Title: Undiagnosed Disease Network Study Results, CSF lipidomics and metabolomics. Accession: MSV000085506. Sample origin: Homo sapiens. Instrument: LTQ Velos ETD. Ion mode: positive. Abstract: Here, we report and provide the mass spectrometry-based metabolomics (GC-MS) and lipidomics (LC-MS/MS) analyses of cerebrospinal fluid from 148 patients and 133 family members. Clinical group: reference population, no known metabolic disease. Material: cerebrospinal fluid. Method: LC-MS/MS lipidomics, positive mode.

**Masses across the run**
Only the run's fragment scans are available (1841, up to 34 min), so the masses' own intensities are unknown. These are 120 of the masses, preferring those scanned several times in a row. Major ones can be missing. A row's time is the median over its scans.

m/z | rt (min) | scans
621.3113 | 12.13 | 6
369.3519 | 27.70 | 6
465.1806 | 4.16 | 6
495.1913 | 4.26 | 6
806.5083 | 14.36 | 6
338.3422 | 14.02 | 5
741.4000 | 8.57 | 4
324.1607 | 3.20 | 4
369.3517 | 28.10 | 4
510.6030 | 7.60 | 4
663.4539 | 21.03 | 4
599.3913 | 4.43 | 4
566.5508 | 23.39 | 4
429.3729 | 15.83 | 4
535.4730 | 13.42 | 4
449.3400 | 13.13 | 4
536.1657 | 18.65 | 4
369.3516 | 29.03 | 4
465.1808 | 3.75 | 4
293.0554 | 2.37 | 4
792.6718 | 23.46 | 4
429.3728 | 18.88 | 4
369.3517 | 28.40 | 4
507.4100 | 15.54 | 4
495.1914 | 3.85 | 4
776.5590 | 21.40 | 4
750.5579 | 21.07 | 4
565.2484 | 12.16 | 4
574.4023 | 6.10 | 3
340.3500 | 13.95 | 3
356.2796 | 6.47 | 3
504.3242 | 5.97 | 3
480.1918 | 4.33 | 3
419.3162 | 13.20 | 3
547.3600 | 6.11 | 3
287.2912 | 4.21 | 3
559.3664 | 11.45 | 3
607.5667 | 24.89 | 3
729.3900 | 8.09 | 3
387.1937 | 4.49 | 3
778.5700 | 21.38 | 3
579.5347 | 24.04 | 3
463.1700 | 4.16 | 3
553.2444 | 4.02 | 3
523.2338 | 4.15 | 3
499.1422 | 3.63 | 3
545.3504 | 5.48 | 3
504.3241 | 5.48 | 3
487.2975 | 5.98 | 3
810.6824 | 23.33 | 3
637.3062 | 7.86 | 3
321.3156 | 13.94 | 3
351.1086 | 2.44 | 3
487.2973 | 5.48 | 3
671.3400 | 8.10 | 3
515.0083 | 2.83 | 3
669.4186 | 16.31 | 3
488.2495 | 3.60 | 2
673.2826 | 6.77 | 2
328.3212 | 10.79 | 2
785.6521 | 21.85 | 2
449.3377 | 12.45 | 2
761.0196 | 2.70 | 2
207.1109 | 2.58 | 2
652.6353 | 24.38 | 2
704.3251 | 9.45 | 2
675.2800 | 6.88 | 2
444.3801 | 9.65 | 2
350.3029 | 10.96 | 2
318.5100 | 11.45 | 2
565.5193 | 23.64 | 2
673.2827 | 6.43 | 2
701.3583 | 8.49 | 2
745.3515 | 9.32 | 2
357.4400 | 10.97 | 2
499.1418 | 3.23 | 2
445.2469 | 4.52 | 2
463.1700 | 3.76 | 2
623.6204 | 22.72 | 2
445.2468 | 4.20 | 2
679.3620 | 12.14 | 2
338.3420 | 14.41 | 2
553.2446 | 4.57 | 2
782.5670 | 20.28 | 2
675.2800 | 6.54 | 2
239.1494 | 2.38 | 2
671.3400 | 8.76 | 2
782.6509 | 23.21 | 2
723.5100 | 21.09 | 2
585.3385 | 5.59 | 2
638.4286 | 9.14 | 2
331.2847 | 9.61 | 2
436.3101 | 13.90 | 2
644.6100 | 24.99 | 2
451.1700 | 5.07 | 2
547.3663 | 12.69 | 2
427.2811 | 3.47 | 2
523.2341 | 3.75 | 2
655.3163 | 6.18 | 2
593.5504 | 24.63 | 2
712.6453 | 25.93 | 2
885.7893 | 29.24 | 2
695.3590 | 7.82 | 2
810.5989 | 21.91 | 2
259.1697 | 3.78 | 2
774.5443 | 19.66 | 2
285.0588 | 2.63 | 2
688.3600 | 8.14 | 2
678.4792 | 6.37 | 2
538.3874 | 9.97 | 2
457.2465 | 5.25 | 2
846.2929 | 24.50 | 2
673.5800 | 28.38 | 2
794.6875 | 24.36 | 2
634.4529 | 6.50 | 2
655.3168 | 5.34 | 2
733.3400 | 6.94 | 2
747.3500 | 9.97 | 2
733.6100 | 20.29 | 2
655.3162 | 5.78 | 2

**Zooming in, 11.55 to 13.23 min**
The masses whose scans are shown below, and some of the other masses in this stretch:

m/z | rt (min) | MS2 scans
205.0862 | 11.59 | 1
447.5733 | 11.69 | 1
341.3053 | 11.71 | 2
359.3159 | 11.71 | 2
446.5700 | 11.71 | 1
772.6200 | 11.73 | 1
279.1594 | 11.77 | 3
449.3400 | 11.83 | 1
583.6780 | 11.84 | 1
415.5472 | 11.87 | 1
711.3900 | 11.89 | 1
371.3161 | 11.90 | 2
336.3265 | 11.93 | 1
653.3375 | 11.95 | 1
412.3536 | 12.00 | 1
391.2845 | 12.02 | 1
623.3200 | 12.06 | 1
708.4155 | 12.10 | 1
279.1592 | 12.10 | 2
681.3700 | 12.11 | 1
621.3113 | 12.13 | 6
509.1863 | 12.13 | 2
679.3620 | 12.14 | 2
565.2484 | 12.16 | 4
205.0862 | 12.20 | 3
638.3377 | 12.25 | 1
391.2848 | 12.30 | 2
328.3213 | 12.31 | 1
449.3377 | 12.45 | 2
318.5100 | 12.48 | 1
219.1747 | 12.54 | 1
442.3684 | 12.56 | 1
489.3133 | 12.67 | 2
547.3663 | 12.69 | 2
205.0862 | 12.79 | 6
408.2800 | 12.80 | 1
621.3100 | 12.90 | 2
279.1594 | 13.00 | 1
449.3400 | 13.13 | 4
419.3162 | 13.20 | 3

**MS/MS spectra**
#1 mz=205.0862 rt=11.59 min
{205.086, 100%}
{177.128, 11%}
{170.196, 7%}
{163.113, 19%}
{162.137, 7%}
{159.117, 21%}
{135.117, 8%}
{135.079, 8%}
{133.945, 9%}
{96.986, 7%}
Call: Best ion formula, uncertain: C12H13O3+. This scan alone may not settle the call.

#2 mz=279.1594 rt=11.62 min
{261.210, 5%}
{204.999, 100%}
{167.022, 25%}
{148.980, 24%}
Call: The ion is C16H23O4+. This scan alone may not settle the call. Some main peaks are unassigned, so the spectrum may be mixed.

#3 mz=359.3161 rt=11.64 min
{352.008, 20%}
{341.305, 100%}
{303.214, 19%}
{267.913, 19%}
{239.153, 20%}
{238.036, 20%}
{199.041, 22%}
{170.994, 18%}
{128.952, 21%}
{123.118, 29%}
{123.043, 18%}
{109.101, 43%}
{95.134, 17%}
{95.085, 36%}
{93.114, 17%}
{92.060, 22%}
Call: A weak lead: MG 18:0, C21H42O4, [M+H]+.

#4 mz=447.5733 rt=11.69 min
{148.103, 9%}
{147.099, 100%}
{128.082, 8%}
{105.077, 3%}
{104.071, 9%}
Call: By mass alone: 128.082 C5H10N3O+, 104.071 C4H10NO2+. Formula: undetermined. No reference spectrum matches.

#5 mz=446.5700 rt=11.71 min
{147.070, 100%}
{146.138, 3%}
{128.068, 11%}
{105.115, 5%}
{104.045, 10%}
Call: Reads as siloxane background ion. This scan alone may not settle the call.

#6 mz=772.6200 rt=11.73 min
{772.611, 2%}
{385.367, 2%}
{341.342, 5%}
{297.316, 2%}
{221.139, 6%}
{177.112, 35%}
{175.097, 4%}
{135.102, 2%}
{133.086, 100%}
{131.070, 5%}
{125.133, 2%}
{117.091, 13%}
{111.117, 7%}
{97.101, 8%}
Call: [M+NH4]+ of C40H82O12; a weak lead is CCCCCCCCCCCCCCCCCCOCCOCCOCCOCCOCCOCCOCCOCCOCCOCCOCCO or something close to it. Likely class: Organooxygen compounds.
Annotated peaks:
- m/z 97.101 C7H13+
- m/z 111.117 C8H15+
- m/z 117.091 C6H13O2+
- m/z 131.070 C6H11O3+
- m/z 133.086 C6H13O3+
- m/z 177.112 C8H17O4+
- m/z 221.139 C10H21O5+
- m/z 341.342 C22H45O2+
- m/z 772.611 C40H86NO12+ (precursor)

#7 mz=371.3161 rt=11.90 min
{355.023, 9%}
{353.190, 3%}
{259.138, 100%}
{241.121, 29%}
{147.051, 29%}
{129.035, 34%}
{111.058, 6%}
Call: The ion is C22H43O4+. This scan alone may not settle the call. Some main peaks are unassigned, so the spectrum may be mixed.

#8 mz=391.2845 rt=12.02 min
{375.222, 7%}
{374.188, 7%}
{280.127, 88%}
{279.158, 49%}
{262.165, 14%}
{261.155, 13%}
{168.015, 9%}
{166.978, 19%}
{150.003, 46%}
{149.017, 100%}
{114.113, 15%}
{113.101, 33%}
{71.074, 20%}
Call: Best ion formula, uncertain: C24H39O4+. This scan alone may not settle the call. Some main peaks are unassigned, so the spectrum may be mixed.

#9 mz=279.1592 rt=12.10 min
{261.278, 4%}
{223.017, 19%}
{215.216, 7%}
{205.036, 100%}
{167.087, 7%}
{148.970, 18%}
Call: Best ion formula, uncertain: C16H23O4+. This scan alone may not settle the call. Some main peaks are unassigned, so the spectrum may be mixed.

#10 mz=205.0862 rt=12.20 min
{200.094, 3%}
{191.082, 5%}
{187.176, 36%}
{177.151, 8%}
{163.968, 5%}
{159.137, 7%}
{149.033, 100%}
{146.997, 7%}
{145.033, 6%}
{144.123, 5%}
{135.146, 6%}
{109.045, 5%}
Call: Best ion formula, uncertain: C12H13O3+. This scan alone may not settle the call. Some main peaks are unassigned, so the spectrum may be mixed.

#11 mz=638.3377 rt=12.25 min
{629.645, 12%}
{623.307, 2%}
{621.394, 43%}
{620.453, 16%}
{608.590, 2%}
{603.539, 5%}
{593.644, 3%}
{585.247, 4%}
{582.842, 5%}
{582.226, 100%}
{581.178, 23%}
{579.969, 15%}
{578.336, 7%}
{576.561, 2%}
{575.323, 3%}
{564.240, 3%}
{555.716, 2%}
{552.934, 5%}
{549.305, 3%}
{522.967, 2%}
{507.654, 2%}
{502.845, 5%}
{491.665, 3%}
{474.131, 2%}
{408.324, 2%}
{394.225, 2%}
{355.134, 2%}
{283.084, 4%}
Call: Best ion formula, uncertain: C33H54NO7P2+. Another ion of the same compound would help confirm this. Some main peaks are unassigned, so the spectrum may be mixed.

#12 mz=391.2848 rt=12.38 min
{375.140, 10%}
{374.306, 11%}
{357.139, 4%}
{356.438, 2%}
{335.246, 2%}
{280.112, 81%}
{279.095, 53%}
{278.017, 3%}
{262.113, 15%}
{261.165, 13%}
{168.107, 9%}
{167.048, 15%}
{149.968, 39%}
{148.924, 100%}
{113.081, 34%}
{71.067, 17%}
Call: Best ion formula, uncertain: C24H39O4+. This scan alone may not settle the call. Some main peaks are unassigned, so the spectrum may be mixed.

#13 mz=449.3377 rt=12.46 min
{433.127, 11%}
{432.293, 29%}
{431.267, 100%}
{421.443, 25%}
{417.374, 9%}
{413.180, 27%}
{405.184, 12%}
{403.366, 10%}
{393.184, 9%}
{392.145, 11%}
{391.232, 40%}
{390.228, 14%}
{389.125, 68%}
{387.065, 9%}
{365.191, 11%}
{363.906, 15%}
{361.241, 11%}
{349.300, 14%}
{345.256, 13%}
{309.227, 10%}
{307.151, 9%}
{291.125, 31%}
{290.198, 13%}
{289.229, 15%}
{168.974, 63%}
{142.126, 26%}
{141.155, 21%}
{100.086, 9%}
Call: Best ion formula, uncertain: C26H45N2O4+. This scan alone may not settle the call. Some main peaks are unassigned, so the spectrum may be mixed.

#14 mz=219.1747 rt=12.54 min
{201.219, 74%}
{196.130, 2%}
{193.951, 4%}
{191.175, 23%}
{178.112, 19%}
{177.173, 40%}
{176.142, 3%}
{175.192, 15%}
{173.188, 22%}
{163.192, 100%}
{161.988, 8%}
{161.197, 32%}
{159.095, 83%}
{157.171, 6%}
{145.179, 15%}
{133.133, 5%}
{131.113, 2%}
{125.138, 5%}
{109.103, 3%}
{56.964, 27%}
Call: Best ion formula, uncertain: C15H23O+. This scan alone may not settle the call. Some main peaks are unassigned, so the spectrum may be mixed.

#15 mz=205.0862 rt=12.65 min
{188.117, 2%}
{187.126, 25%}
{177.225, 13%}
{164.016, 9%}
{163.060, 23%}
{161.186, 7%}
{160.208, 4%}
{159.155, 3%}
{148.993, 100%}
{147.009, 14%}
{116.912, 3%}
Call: The ion is C12H13O3+. This scan alone may not settle the call. Some main peaks are unassigned, so the spectrum may be mixed.

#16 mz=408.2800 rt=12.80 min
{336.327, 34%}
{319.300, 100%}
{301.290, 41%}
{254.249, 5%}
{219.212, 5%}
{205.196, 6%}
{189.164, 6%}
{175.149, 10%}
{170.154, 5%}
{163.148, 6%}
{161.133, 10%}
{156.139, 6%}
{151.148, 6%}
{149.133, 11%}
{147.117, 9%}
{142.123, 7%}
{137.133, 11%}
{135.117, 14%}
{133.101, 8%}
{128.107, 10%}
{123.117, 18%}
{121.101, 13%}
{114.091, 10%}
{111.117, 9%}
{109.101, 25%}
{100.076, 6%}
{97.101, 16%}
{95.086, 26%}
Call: By mass alone: 163.148 C12H19+, 161.133 C12H17+, 156.139 C9H18NO+, 151.148 C11H19+, 149.133 C11H17+, 147.117 C11H15+, 142.123 C8H16NO+, 137.133 C10H17+, 135.117 C10H15+, 133.101 C10H13+, 128.107 C7H14NO+, 123.117 C9H15+, 121.101 C9H13+, 114.091 C6H12NO+, 111.117 C8H15+, 109.101 C8H13+, 97.101 C7H13+, 95.086 C7H11+. Formula: undetermined. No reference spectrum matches.

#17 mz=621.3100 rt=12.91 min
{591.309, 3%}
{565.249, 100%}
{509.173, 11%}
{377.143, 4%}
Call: Ion C33H51O7P2+, likely [M+H]+ of C33H50O7P2; structure open. This scan alone may not settle the call.
Chance of each structure for C33H50O7P2 [M+H]+:
- CC(C)(C)c1ccc(OP2OCC3(CO2)COP(=O)(Oc2ccc(C(C)(C)C)cc2C(C)(C)C)OC3)c(C(C)(C)C)c1, p=0.29
- CC(C)(C)c1ccc(OP2(=O)OCC3(CO2)COP(=O)(c2ccc(C(C)(C)C)cc2C(C)(C)C)OC3)c(C(C)(C)C)c1 (in silico), p=0.03
- not listed, p=0.68
Annotated peaks:
- m/z 565.249 C29H43O7P2+ loss of C4H8

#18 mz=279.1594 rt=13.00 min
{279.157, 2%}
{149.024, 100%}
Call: Ion C16H23O4+, likely [M+H]+ of C16H22O4; structure open. Likely class: Benzene and substituted derivatives.
Chance of each structure for C16H22O4 [M+H]+:
- Dibutyl phthalate, CCCCOC(=O)c1ccccc1C(=O)OCCCC, p=0.30
- Octyl hydrogen phthalate, CCCCCCCCOC(=O)c1ccccc1C(=O)O, p=0.06
- Diisobutyl phthalate, CC(C)COC(=O)c1ccccc1C(=O)OCC(C)C, p=0.06
- not listed, p=0.58
Annotated peaks:
- m/z 149.024 C8H5O3+ loss of C8H18O
- m/z 279.157 C16H23O4+ (precursor)

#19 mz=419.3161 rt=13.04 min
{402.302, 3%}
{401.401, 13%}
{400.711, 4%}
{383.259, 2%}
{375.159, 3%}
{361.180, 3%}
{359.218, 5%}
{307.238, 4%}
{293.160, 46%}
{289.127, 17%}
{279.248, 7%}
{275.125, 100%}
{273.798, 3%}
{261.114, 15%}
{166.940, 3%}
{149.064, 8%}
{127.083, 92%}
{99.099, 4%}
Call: Best ion formula, uncertain: C26H43O4+. This scan alone may not settle the call. Some main peaks are unassigned, so the spectrum may be mixed.

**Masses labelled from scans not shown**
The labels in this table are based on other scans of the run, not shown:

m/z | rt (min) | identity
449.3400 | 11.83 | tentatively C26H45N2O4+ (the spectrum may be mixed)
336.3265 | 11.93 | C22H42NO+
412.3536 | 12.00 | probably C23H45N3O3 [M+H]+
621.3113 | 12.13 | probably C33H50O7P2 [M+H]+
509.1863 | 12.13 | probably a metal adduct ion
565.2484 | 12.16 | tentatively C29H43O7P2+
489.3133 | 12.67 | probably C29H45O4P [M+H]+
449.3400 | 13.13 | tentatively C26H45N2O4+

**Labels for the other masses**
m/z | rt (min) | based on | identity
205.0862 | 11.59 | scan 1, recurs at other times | tentatively C12H13O3+ (perhaps background, or a peak's tail)
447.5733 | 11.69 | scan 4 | unknown
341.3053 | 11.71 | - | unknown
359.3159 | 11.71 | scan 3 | tentatively MG 18:0, C21H42O4 [M+H]+
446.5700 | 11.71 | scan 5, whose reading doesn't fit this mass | unknown
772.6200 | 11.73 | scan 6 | tentatively CCCCCCCCCCCCCCCCCCOCCOCCOCCOCCOCCOCCOCCOCCOCCOCCOCCO or an isomer, C40H82O12 [M+NH4]+, usually a lab contaminant
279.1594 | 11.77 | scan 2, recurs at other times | probably C16H23O4+ (the spectrum may be mixed) (perhaps background, or a peak's tail)
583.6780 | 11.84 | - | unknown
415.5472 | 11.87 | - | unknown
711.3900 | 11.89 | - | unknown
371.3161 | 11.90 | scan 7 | probably C22H43O4+ (the spectrum may be mixed)
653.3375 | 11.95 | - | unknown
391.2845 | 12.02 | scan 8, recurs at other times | tentatively C24H39O4+ (the spectrum may be mixed) (perhaps background, or a peak's tail)
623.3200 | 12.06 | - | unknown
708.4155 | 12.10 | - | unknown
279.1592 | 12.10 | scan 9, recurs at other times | tentatively C16H23O4+ (the spectrum may be mixed) (perhaps background, or a peak's tail)
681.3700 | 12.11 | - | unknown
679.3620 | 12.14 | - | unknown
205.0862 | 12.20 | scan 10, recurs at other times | tentatively C12H13O3+ (the spectrum may be mixed) (perhaps background, or a peak's tail)
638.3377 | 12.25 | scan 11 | tentatively C33H54NO7P2+ (the spectrum may be mixed)
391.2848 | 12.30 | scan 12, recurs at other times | tentatively C24H39O4+ (the spectrum may be mixed) (perhaps background, or a peak's tail)
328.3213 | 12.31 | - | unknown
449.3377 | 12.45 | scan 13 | tentatively C26H45N2O4+ (the spectrum may be mixed)
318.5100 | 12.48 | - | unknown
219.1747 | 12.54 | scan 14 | tentatively C15H23O+ (the spectrum may be mixed)
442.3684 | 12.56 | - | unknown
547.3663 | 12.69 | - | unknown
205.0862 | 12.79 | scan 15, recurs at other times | probably C12H13O3+ (the spectrum may be mixed) (perhaps background, or a peak's tail)
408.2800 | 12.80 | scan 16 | unknown
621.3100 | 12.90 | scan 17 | probably C33H50O7P2 [M+H]+
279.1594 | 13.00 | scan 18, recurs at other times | probably C16H22O4 [M+H]+ (perhaps background, or a peak's tail)
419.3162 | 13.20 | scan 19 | tentatively C26H43O4+ (the spectrum may be mixed)